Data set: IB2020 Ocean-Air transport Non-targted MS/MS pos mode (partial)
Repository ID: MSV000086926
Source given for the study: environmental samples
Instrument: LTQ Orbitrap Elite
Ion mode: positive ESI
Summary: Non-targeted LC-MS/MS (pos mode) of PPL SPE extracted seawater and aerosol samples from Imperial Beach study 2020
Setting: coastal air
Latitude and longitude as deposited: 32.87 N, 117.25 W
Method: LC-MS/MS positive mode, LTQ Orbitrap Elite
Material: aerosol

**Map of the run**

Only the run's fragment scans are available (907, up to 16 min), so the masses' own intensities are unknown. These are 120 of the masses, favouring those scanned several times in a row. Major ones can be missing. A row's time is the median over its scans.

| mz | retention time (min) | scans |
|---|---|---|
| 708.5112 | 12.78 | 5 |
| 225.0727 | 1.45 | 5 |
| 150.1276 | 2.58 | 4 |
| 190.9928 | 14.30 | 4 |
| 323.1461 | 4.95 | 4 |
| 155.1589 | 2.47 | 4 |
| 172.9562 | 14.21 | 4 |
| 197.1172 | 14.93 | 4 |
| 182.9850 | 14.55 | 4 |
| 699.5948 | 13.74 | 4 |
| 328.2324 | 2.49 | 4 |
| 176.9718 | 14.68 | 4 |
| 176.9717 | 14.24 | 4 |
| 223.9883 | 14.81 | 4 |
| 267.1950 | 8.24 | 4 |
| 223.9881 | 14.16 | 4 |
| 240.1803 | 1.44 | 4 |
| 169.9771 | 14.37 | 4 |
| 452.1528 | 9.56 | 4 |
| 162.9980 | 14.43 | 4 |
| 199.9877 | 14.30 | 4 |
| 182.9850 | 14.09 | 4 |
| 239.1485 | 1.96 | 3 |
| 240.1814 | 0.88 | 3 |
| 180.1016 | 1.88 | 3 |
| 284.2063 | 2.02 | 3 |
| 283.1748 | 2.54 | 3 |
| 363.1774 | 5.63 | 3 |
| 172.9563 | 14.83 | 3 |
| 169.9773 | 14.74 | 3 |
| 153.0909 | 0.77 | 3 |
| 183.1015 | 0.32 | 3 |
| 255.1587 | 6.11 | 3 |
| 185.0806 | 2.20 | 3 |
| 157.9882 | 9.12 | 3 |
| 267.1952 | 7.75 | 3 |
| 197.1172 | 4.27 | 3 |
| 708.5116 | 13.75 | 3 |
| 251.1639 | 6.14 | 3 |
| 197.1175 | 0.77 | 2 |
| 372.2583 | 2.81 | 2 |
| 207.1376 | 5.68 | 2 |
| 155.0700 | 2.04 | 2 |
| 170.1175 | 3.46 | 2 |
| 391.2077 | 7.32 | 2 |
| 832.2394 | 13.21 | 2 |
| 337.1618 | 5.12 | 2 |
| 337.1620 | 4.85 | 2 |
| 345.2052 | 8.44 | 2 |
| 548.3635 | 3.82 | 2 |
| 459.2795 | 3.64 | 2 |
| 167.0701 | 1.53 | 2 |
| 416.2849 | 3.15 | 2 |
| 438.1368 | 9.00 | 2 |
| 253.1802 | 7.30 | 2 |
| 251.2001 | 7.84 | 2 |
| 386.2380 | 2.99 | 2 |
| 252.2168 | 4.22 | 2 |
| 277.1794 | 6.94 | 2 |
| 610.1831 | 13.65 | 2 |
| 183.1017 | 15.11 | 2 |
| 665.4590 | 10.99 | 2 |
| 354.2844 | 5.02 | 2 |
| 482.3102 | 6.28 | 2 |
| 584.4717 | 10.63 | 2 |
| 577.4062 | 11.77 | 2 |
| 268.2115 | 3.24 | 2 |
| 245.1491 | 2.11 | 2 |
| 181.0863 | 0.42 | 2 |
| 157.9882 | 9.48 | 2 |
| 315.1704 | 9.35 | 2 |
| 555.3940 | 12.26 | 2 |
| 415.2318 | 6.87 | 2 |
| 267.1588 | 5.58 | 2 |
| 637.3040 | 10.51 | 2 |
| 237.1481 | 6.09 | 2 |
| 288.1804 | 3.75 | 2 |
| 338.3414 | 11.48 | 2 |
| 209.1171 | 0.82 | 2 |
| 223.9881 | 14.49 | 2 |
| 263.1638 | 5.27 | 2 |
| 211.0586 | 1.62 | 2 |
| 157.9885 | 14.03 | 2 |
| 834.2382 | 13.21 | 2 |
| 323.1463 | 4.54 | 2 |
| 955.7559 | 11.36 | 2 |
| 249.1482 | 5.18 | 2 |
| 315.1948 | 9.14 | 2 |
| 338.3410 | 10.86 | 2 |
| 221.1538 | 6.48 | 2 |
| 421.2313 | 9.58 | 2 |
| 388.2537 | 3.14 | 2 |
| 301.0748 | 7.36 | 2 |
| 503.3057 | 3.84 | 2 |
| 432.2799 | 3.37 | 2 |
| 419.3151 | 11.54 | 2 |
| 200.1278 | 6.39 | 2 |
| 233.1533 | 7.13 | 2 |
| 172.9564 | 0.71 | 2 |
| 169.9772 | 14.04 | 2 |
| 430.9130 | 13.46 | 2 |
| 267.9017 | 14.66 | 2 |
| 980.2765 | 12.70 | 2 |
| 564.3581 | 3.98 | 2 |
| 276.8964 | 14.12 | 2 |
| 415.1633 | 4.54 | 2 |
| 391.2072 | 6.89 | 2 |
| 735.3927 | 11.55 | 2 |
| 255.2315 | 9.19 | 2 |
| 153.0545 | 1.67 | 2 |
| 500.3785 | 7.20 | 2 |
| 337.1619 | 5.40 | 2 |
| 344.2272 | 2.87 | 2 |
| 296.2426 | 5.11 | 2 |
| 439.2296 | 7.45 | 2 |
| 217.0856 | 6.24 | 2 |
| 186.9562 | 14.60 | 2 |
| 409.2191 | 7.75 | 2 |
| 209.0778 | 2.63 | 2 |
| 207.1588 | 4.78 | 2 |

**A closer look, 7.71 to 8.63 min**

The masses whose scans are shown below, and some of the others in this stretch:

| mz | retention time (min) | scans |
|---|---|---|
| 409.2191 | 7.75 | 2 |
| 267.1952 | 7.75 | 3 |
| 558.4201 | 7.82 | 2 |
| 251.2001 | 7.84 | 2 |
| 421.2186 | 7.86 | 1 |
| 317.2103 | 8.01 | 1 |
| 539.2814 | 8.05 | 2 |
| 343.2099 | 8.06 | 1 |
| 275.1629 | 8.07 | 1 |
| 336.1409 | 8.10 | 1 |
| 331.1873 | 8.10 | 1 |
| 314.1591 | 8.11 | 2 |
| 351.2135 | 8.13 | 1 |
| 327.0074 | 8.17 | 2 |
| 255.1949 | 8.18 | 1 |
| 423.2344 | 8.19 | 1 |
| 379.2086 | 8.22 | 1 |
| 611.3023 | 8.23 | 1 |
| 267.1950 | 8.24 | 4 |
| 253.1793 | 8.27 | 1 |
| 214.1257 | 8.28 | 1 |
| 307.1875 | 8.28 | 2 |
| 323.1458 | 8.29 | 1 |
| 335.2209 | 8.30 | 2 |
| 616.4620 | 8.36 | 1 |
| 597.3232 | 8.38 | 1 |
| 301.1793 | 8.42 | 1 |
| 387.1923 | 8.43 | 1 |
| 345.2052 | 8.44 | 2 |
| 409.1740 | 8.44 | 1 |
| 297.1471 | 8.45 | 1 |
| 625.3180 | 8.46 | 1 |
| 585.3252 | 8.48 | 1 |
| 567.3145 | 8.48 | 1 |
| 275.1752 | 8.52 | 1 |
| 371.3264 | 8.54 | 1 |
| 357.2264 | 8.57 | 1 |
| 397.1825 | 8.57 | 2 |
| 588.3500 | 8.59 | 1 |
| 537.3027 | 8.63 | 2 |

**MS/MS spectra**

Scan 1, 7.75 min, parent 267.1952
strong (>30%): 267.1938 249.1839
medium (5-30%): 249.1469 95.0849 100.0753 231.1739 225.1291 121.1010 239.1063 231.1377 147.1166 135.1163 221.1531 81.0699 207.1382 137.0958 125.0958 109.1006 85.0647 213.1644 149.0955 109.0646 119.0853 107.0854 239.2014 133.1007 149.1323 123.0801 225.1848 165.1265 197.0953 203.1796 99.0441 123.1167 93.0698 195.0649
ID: C16H27O3+; most likely C16H26O3 as [M+H]+. No structure assigned.
Peak assignments: 81.0699 C6H9+; 85.0647 C5H9O+; 93.0698 C7H9+; 95.0849 C7H11+; 99.0441 C5H7O2+; 107.0854 C8H11+; 109.0646 C7H9O+; 109.1006 C8H13+; 119.0853 C9H11+; 121.1010 C9H13+; 123.0801 C8H11O+; 123.1167 C9H15+; 125.0958 C8H13O+; 133.1007 C10H13+; 135.1163 C10H15+; 137.0958 C9H13O+; 147.1166 C11H15+; 149.0955 C10H13O+; 149.1323 C11H17+; 165.1265 C11H17O+; 203.1796 C15H23+ (loss of CH2O2 + H2O); 207.1382 C13H19O2+ (loss of C3H8O); 221.1531 C14H21O2+ (loss of C2H6O); 225.1848 C14H25O2+ (loss of C2H2O); 231.1739 C16H23O+ (loss of 2 H2O); 249.1839 C16H25O2+ (loss of H2O); 267.1938 C16H27O3+ precursor
Structure candidates for C16H26O3 [M+H]+, most likely first: 9-(5-propylfuran-2-yl)nonanoic acid, CCCc1ccc(CCCCCCCCC(=O)O)o1: 0.08; 3,4-Dimethyl-5-propyl-2-furanheptanoic acid, CCCc1oc(CCCCCCC(=O)O)c(C)c1C: 0.05; something else: 0.87

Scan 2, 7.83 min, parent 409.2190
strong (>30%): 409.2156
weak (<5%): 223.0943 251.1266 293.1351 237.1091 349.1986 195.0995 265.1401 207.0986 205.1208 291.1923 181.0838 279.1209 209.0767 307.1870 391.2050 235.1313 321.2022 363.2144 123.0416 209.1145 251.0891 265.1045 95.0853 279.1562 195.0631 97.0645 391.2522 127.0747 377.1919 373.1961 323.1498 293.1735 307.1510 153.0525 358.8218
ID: Neutral losses: CH4O to 377.1919, CH2O2 to 363.2144, C2H4O2 to 349.1986. By mass alone: 97.0645 C6H9O+, 95.0853 C7H11+. Formula candidates: C20H34NaO7+ 0.39. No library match.

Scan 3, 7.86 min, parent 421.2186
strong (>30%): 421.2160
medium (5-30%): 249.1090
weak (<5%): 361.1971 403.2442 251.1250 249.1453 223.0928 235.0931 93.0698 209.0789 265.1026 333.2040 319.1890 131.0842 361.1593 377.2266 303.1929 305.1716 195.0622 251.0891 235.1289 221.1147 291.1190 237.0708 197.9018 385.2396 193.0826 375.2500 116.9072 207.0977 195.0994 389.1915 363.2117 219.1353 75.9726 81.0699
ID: Tentative composition C21H34NaO7+.
Peak assignments: 81.0699 C6H9+; 93.0698 C7H9+; 131.0842 C10H11+; 193.0826 C9H14NaO3+; 195.0622 C8H12NaO4+; 195.0994 C9H16NaO3+; 207.0977 C10H16NaO3+; 219.1353 C12H20NaO2+; 221.1147 C11H18NaO3+; 223.0928 C10H16NaO4+; 235.0931 C11H16NaO4+; 235.1289 C12H20NaO3+; 249.1090 C12H18NaO4+; 249.1453 C13H22NaO3+; 251.0891 C11H16NaO5+; 251.1250 C12H20NaO4+; 291.1190 C14H20NaO5+; 303.1929 C17H28NaO3+; 305.1716 C16H26NaO4+; 319.1890 C19H27O4+; 361.1971 C19H30NaO5+ (loss of C2H4O2); 363.2117 C19H32NaO5+ (loss of C2H2O2); 389.1915 C20H30NaO6+ (loss of CH4O); 421.2160 C21H34NaO7+ precursor

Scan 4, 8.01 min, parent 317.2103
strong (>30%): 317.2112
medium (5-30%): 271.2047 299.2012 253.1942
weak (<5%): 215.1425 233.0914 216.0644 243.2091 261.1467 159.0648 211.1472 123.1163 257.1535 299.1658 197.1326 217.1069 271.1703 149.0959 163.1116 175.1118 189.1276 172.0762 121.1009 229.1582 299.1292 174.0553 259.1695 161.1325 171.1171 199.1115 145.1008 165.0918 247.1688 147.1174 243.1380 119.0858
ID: C20H29O3+; most likely C20H28O3 as [M+H]+. No structure assigned. Class: Prenol lipids.
Peak assignments: 119.0858 C9H11+; 121.1009 C9H13+; 123.1163 C9H15+; 145.1008 C11H13+; 147.1174 C11H15+; 149.0959 C10H13O+; 161.1325 C12H17+; 163.1116 C11H15O+; 171.1171 C13H15+; 175.1118 C12H15O+; 189.1276 C13H17O+; 197.1326 C15H17+; 199.1115 C14H15O+; 211.1472 C16H19+; 215.1425 C15H19O+; 229.1582 C16H21O+ (loss of C4H8O2); 243.1380 C16H19O2+ (loss of C4H10O); 243.2091 C18H27+ (loss of C2H2O3); 247.1688 C16H23O2+ (loss of C4H6O); 253.1942 C19H25+ (loss of CH2O2 + H2O); 257.1535 C17H21O2+ (loss of C3H8O); 259.1695 C17H23O2+ (loss of C3H6O); 261.1467 C16H21O3+ (loss of C4H8); 271.2047 C19H27O+ (loss of CH2O2); 317.2112 C20H29O3+ precursor
Structure candidates for C20H28O3 [M+H]+, most likely first: 7-oxo-13-epi-pimara-8,15-dien-18-oic acid, C=CC1(C)CCC2=C(C1)C(=O)CC1C(C)(C(=O)O)CCCC21C: 0.06; C=CC1(C)CCC2=C(CCC3C(C)(C(=O)O)CCCC23C)C1=O: 0.06; C=CC1(C)CC2CCC3C(C)(C(=O)O)CCCC3(C)C2=CC1=O: 0.03; something else: 0.85

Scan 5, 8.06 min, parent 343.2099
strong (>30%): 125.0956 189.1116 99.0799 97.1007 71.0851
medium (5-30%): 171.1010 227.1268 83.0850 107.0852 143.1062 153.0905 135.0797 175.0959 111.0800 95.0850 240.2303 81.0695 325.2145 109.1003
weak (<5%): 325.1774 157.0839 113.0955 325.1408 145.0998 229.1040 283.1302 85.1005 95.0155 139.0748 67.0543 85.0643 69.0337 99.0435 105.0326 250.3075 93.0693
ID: Formula candidates: C18H31O6+ 0.50. Assuming C18H31O6+: fragments: 227.1268 C12H19O4+, 189.1116 C9H17O4+, 175.0959 C8H15O4+, 171.1010 C9H15O3+, 153.0905 C9H13O2+, 143.1062 C8H15O2+, 135.0797 C9H11O+, 125.0956 C8H13O+, 113.0955 C7H13O+, 111.0800 C7H11O+, 109.1003 C8H13+, 107.0852 C8H11+, 99.0799 C6H11O+, 97.1007 C7H13+, 95.0850 C7H11+, 83.0850 C6H11+, 81.0695 C6H9+, 71.0851 C5H11+. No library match.

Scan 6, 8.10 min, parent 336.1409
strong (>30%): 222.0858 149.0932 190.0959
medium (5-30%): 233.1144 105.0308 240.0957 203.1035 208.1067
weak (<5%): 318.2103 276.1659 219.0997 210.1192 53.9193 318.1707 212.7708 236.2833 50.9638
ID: Formula candidates: C15H23NNaO6+ 0.18. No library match.

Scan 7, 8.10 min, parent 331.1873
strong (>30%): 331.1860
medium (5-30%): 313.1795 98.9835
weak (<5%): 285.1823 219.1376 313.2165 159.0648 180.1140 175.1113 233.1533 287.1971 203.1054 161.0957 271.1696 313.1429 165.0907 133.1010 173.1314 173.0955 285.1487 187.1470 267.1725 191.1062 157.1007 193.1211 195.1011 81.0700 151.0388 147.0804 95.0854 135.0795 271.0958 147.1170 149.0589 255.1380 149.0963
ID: Tentative composition C18H28NaO4+.
Peak assignments: 81.0700 C6H9+; 95.0854 C7H11+; 133.1010 C10H13+; 135.0795 C9H11O+; 147.0804 C10H11O+; 147.1170 C11H15+; 149.0589 C9H9O2+; 149.0963 C10H13O+; 151.0388 C8H7O3+; 157.1007 C12H13+; 159.0648 C7H11O4+; 161.0957 C11H13O+; 165.0907 C10H13O2+; 173.0955 C12H13O+; 173.1314 C13H17+; 175.1113 C12H15O+; 180.1140 C11H16O2+•; 187.1470 C14H19+; 191.1062 C12H15O2+; 193.1211 C12H17O2+; 195.1011 C11H15O3+; 203.1054 C13H15O2+; 219.1376 C14H19O2+; 233.1533 C15H21O2+ (loss of C3H7NaO2); 271.1696 C18H23O2+; 285.1823 C17H26NaO2+ (loss of CH2O2); 287.1971 C17H28NaO2+ (loss of CO2); 331.1860 C18H28NaO4+ precursor

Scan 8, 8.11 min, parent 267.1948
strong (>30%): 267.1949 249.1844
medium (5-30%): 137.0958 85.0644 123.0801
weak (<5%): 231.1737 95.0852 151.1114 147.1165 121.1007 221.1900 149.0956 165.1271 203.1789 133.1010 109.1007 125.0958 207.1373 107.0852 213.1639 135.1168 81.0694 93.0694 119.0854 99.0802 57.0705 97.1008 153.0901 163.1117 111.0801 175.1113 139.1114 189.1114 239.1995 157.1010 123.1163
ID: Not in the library, but it fragments like FA 18:2;O offset by -30.0470 = -C2H6. Formula C16H26O3, [M+H]+. Treat the relationship as a lead only.
Peak assignments: 81.0694 C6H9+; 93.0694 C7H9+; 95.0852 C7H11+; 97.1008 C7H13+; 99.0802 C6H11O+; 107.0852 C8H11+; 109.1007 C8H13+; 111.0801 C7H11O+; 119.0854 C9H11+; 121.1007 C9H13+; 123.0801 C8H11O+; 123.1163 C9H15+; 133.1010 C10H13+; 135.1168 C10H15+; 137.0958 C9H13O+; 139.1114 C9H15O+; 147.1165 C11H15+; 149.0956 C10H13O+; 151.1114 C10H15O+; 163.1117 C11H15O+; 165.1271 C11H17O+; 203.1789 C15H23+ (loss of CH2O2 + H2O); 213.1639 C16H21+ (loss of 3 H2O); 221.1900 C15H25O+ (loss of CH2O2); 231.1737 C16H23O+ (loss of 2 H2O); 249.1844 C16H25O2+ (loss of H2O); 267.1949 C16H27O3+ precursor

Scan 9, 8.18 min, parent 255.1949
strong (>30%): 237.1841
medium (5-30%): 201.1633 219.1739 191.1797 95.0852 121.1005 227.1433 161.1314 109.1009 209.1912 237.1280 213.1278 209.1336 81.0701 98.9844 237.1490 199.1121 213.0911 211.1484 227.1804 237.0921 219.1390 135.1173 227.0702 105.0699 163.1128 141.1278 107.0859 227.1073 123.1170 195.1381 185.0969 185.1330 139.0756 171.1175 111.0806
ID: Composition C15H27O3+; not identified further.
Peak assignments: 81.0701 C6H9+; 95.0852 C7H11+; 105.0699 C8H9+; 107.0859 C8H11+; 109.1009 C8H13+; 111.0806 C7H11O+; 121.1005 C9H13+; 123.1170 C9H15+; 135.1173 C10H15+; 139.0756 C8H11O2+; 141.1278 C9H17O+; 161.1314 C12H17+; 191.1797 C14H23+ (loss of CH2O2 + H2O); 195.1381 C12H19O2+ (loss of C3H8O); 201.1633 C15H21+ (loss of 3 H2O); 219.1739 C15H23O+ (loss of 2 H2O); 237.1841 C15H25O2+ (loss of H2O)
Structure candidates for C15H26O3 [M+H]+, most likely first: Rhombitriol, C=C1CCCC2(C)CC(O)C(C(C)(C)O)CC12O: 0.10; kutdtriol, C=C1CCCC2(C)CCC(C(C)(O)CO)CC12O: 0.05; Maaliane-5alpha, 8alpha, 9alpha-triol, CC1CCCC2(C)C(O)C(O)C3C(C3(C)C)C12O: 0.04; something else: 0.81

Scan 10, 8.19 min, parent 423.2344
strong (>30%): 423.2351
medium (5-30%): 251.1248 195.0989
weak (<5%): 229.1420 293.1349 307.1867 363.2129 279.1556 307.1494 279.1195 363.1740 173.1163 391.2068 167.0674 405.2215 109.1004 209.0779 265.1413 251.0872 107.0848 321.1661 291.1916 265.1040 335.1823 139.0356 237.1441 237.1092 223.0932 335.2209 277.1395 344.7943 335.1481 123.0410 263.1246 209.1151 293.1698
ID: C21H36NaO7+; most likely C21H36O7 as [M+Na]+. No structure assigned.
Peak assignments: 107.0848 C8H11+; 109.1004 C8H13+; 123.0410 C5H8NaO2+; 139.0356 C5H8NaO3+; 167.0674 C7H12NaO3+; 173.1163 C9H17O3+; 195.0989 C9H16NaO3+; 209.0779 C9H14NaO4+; 209.1151 C10H18NaO3+; 223.0932 C10H16NaO4+; 229.1420 C12H21O4+; 237.1092 C11H18NaO4+; 251.0872 C11H16NaO5+; 251.1248 C12H20NaO4+; 263.1246 C13H20NaO4+; 265.1040 C12H18NaO5+; 265.1413 C13H22NaO4+; 277.1395 C14H22NaO4+; 279.1195 C13H20NaO5+; 279.1556 C14H24NaO4+; 291.1916 C16H28NaO3+; 293.1349 C14H22NaO5+; 307.1494 C15H24NaO5+; 307.1867 C16H28NaO4+; 321.1661 C16H26NaO5+; 335.1823 C17H28NaO5+ (loss of C4H8O2); 335.2209 C20H31O4+; 363.2129 C19H32NaO5+ (loss of C2H4O2); 391.2068 C20H32NaO6+ (loss of CH4O); 423.2351 C21H36NaO7+ precursor

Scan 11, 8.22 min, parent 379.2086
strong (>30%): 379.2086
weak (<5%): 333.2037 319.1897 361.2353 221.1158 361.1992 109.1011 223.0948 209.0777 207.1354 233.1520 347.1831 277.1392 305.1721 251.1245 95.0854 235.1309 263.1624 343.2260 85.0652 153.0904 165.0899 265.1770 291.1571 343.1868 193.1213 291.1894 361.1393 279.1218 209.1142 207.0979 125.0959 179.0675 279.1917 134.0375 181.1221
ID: Tentative composition C19H32NaO6+.
Peak assignments: 85.0652 C5H9O+; 95.0854 C7H11+; 109.1011 C8H13+; 125.0959 C8H13O+; 153.0904 C9H13O2+; 165.0899 C10H13O2+; 179.0675 C8H12NaO3+; 181.1221 C11H17O2+; 193.1213 C12H17O2+; 207.0979 C10H16NaO3+; 207.1354 C11H20NaO2+; 209.0777 C9H14NaO4+; 209.1142 C10H18NaO3+; 221.1158 C13H17O3+; 233.1520 C15H21O2+; 251.1245 C12H20NaO4+; 263.1624 C16H23O3+; 265.1770 C14H26NaO3+; 277.1392 C14H22NaO4+; 279.1917 C15H28NaO3+; 291.1571 C17H23O4+; 305.1721 C16H26NaO4+ (loss of C3H6O2); 319.1897 C19H27O4+; 333.2037 C18H30NaO4+ (loss of CH2O2); 347.1831 C18H28NaO5+ (loss of CH4O); 379.2086 C19H32NaO6+ precursor

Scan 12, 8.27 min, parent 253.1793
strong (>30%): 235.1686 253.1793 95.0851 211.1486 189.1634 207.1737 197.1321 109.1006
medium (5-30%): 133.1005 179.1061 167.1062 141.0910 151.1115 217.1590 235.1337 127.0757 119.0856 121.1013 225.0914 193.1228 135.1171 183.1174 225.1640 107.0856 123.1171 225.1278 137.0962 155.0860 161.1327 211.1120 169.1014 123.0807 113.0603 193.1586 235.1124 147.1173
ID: C15H25O3+; most likely C15H24O3 as [M+H]+. No structure assigned.
Peak assignments: 95.0851 C7H11+; 107.0856 C8H11+; 109.1006 C8H13+; 113.0603 C6H9O2+; 119.0856 C9H11+; 121.1013 C9H13+; 123.0807 C8H11O+; 123.1171 C9H15+; 127.0757 C7H11O2+; 133.1005 C10H13+; 135.1171 C10H15+; 137.0962 C9H13O+; 141.0910 C8H13O2+; 147.1173 C11H15+; 151.1115 C10H15O+; 155.0860 C12H11+; 161.1327 C12H17+ (loss of C3H8O3); 167.1062 C10H15O2+ (loss of C5H10O); 169.1014 C13H13+; 179.1061 C11H15O2+ (loss of C4H10O); 189.1634 C14H21+ (loss of CH2O2 + H2O); 193.1586 C13H21O+ (loss of C2H4O2); 207.1737 C14H23O+ (loss of CH2O2); 217.1590 C15H21O+ (loss of 2 H2O); 235.1686 C15H23O2+ (loss of H2O); 253.1793 C15H25O3+ precursor

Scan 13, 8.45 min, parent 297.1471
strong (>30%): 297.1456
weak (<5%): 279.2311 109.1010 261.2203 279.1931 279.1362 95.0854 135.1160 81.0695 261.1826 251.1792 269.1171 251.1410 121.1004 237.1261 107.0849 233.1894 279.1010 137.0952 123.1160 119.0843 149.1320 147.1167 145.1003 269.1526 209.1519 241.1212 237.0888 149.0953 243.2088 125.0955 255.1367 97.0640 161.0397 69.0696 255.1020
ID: Neutral losses: H2O to 279.1362, CO to 269.1526, CH2O2 to 251.1410, C2H4O2 to 237.1261. By mass alone: 149.1320 C11H17+, 147.1167 C11H15+, 145.1003 C11H13+, 135.1160 C10H15+, 125.0955 C8H13O+, 123.1160 C9H15+, 121.1004 C9H13+, 109.1010 C8H13+, 107.0849 C8H11+, 95.0854 C7H11+, 81.0695 C6H9+, 69.0696 C5H9+. No formula scored well. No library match.

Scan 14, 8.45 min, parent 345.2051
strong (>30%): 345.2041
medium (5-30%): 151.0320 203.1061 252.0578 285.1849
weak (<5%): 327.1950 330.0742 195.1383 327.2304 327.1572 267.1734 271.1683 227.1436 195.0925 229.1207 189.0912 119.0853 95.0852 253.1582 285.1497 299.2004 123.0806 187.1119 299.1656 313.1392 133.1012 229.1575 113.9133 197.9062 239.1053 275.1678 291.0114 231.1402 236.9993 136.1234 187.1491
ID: C21H29O4+; most likely C21H28O4 as [M+H]+. No structure assigned. Class: Prenol lipids.
Peak assignments: 95.0852 C7H11+; 119.0853 C9H11+; 123.0806 C8H11O+; 133.1012 C10H13+; 187.1119 C13H15O+; 189.0912 C12H13O2+; 195.1383 C12H19O2+; 203.1061 C13H15O2+; 229.1207 C15H17O2+; 229.1575 C16H21O+; 253.1582 C18H21O+ (loss of C3H8O3); 267.1734 C19H23O+ (loss of C2H6O3); 271.1683 C18H23O2+ (loss of C3H6O2); 285.1849 C19H25O2+ (loss of C2H4O2); 299.2004 C20H27O2+ (loss of CH2O2); 327.1950 C21H27O3+ (loss of H2O); 345.2041 C21H29O4+ precursor
Structure candidates for C21H28O4 [M+H]+, most likely first: COC(=O)C1(C)CCCC2(C)c3cc(OC)c(C(C)=O)cc3CCC12: 0.22; Methyl 15-hydroxy-7-oxodehydroabietate, COC(=O)C1(C)CCCC2(C)c3ccc(C(C)(C)O)cc3C(=O)CC12: 0.12; COC(=O)C1(C)CCCC2(C)c3cc(O)c(C(C)C)cc3C(=O)CC12: 0.04; something else: 0.62

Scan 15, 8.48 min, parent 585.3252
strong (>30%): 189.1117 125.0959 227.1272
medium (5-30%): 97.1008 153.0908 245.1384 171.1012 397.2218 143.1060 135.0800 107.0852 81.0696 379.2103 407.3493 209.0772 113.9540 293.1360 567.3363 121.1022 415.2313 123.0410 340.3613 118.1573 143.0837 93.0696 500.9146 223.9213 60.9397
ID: Tentative composition C30H49O11+.
Peak assignments: 81.0696 C6H9+; 93.0696 C7H9+; 97.1008 C7H13+; 107.0852 C8H11+; 125.0959 C8H13O+; 135.0800 C9H11O+; 143.1060 C8H15O2+; 153.0908 C9H13O2+; 171.1012 C9H15O3+; 189.1117 C9H17O4+; 227.1272 C12H19O4+; 245.1384 C12H21O5+; 379.2103 C21H31O6+; 397.2218 C21H33O7+; 407.3493 C26H47O3+; 415.2313 C21H35O8+

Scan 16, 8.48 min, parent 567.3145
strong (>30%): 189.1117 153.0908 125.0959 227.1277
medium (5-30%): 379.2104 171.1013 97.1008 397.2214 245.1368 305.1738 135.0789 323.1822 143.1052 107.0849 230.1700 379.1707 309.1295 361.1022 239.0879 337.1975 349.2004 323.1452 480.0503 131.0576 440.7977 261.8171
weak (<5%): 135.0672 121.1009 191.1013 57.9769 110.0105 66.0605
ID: Tentative composition C30H47O10+. Another ion of the same compound would help confirm this.
Peak assignments: 97.1008 C7H13+; 107.0849 C8H11+; 121.1009 C9H13+; 125.0959 C8H13O+; 153.0908 C9H13O2+; 171.1013 C9H15O3+; 189.1117 C9H17O4+; 227.1277 C12H19O4+; 245.1368 C12H21O5+; 305.1738 C18H25O4+; 349.2004 C20H29O5+; 379.2104 C21H31O6+; 397.2214 C21H33O7+

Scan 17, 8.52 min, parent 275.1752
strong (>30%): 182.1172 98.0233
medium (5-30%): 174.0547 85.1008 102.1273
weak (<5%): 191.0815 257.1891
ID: C16H23N2O2+; most likely C16H22N2O2 as [M+H]+. No structure assigned. Class: Benzene and substituted derivatives.
Peak assignments: 85.1008 C6H13+; 98.0233 C4H4NO2+; 102.1273 C6H16N+; 174.0547 C10H8NO2+; 182.1172 C10H16NO2+ (loss of C6H7N)

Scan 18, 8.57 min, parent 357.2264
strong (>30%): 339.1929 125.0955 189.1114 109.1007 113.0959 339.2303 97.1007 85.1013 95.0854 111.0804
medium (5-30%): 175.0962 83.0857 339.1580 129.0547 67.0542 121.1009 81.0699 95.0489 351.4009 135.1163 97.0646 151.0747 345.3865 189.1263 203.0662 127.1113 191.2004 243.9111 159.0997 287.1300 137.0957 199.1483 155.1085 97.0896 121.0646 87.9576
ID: Tentative composition C19H33O6+.
Peak assignments: 67.0542 C5H7+; 81.0699 C6H9+; 83.0857 C6H11+; 85.1013 C6H13+; 95.0489 C6H7O+; 95.0854 C7H11+; 97.0646 C6H9O+; 97.1007 C7H13+; 109.1007 C8H13+; 111.0804 C7H11O+; 113.0959 C7H13O+; 121.0646 C8H9O+; 121.1009 C9H13+; 125.0955 C8H13O+; 127.1113 C8H15O+; 129.0547 C6H9O3+; 135.1163 C10H15+; 137.0957 C9H13O+; 151.0747 C9H11O2+; 175.0962 C8H15O4+; 189.1114 C9H17O4+; 189.1263 C13H17O+

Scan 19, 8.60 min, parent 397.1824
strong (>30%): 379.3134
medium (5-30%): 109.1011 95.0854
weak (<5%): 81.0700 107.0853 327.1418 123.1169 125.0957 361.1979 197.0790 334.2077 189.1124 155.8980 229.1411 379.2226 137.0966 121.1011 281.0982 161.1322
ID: Tentative composition C18H30NaO8+. Some main peaks are unassigned, so the spectrum may be mixed.

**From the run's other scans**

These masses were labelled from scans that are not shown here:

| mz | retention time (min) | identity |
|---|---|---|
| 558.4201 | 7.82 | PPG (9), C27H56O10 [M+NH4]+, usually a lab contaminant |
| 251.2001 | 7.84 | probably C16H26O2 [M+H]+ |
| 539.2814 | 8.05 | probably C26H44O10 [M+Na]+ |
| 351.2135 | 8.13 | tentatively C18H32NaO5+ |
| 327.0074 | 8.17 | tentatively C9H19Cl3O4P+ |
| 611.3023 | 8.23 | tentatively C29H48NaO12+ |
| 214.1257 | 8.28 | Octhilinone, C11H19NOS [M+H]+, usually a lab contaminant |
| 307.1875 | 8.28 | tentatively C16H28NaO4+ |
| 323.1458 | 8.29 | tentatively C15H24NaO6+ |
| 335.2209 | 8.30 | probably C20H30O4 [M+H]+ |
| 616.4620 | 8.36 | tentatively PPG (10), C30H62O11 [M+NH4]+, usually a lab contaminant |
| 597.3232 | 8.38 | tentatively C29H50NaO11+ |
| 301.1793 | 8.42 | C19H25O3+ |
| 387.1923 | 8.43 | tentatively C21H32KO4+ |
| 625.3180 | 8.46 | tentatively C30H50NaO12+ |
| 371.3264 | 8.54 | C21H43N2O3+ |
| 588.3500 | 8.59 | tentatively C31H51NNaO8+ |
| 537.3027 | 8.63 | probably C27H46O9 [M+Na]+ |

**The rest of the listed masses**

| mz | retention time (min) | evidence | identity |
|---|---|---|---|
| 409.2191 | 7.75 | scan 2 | unknown |
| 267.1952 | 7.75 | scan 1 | probably C16H26O3 [M+H]+ |
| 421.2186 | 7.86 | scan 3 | tentatively C21H34NaO7+ |
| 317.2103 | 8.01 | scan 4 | probably C20H28O3 [M+H]+ |
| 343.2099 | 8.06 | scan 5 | unknown |
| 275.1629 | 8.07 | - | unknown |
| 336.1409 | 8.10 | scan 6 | unknown |
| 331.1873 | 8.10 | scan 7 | tentatively C18H28NaO4+ |
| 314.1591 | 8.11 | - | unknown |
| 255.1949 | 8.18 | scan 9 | C15H27O3+ |
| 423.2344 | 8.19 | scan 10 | probably C21H36O7 [M+Na]+ |
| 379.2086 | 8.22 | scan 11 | tentatively C19H32NaO6+ |
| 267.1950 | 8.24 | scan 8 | probably C16H26O3 [M+H]+ |
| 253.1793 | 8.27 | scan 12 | probably C15H24O3 [M+H]+ |
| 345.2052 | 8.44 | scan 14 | probably C21H28O4 [M+H]+ |
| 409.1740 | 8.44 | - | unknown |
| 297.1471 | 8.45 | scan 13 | unknown |
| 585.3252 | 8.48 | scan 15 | tentatively C30H49O11+ |
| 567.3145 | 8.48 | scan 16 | tentatively C30H47O10+ |
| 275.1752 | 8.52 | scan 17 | probably C16H22N2O2 [M+H]+ |
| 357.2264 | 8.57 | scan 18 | tentatively C19H33O6+ |
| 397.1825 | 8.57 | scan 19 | tentatively C18H30NaO8+ (the spectrum may be mixed) |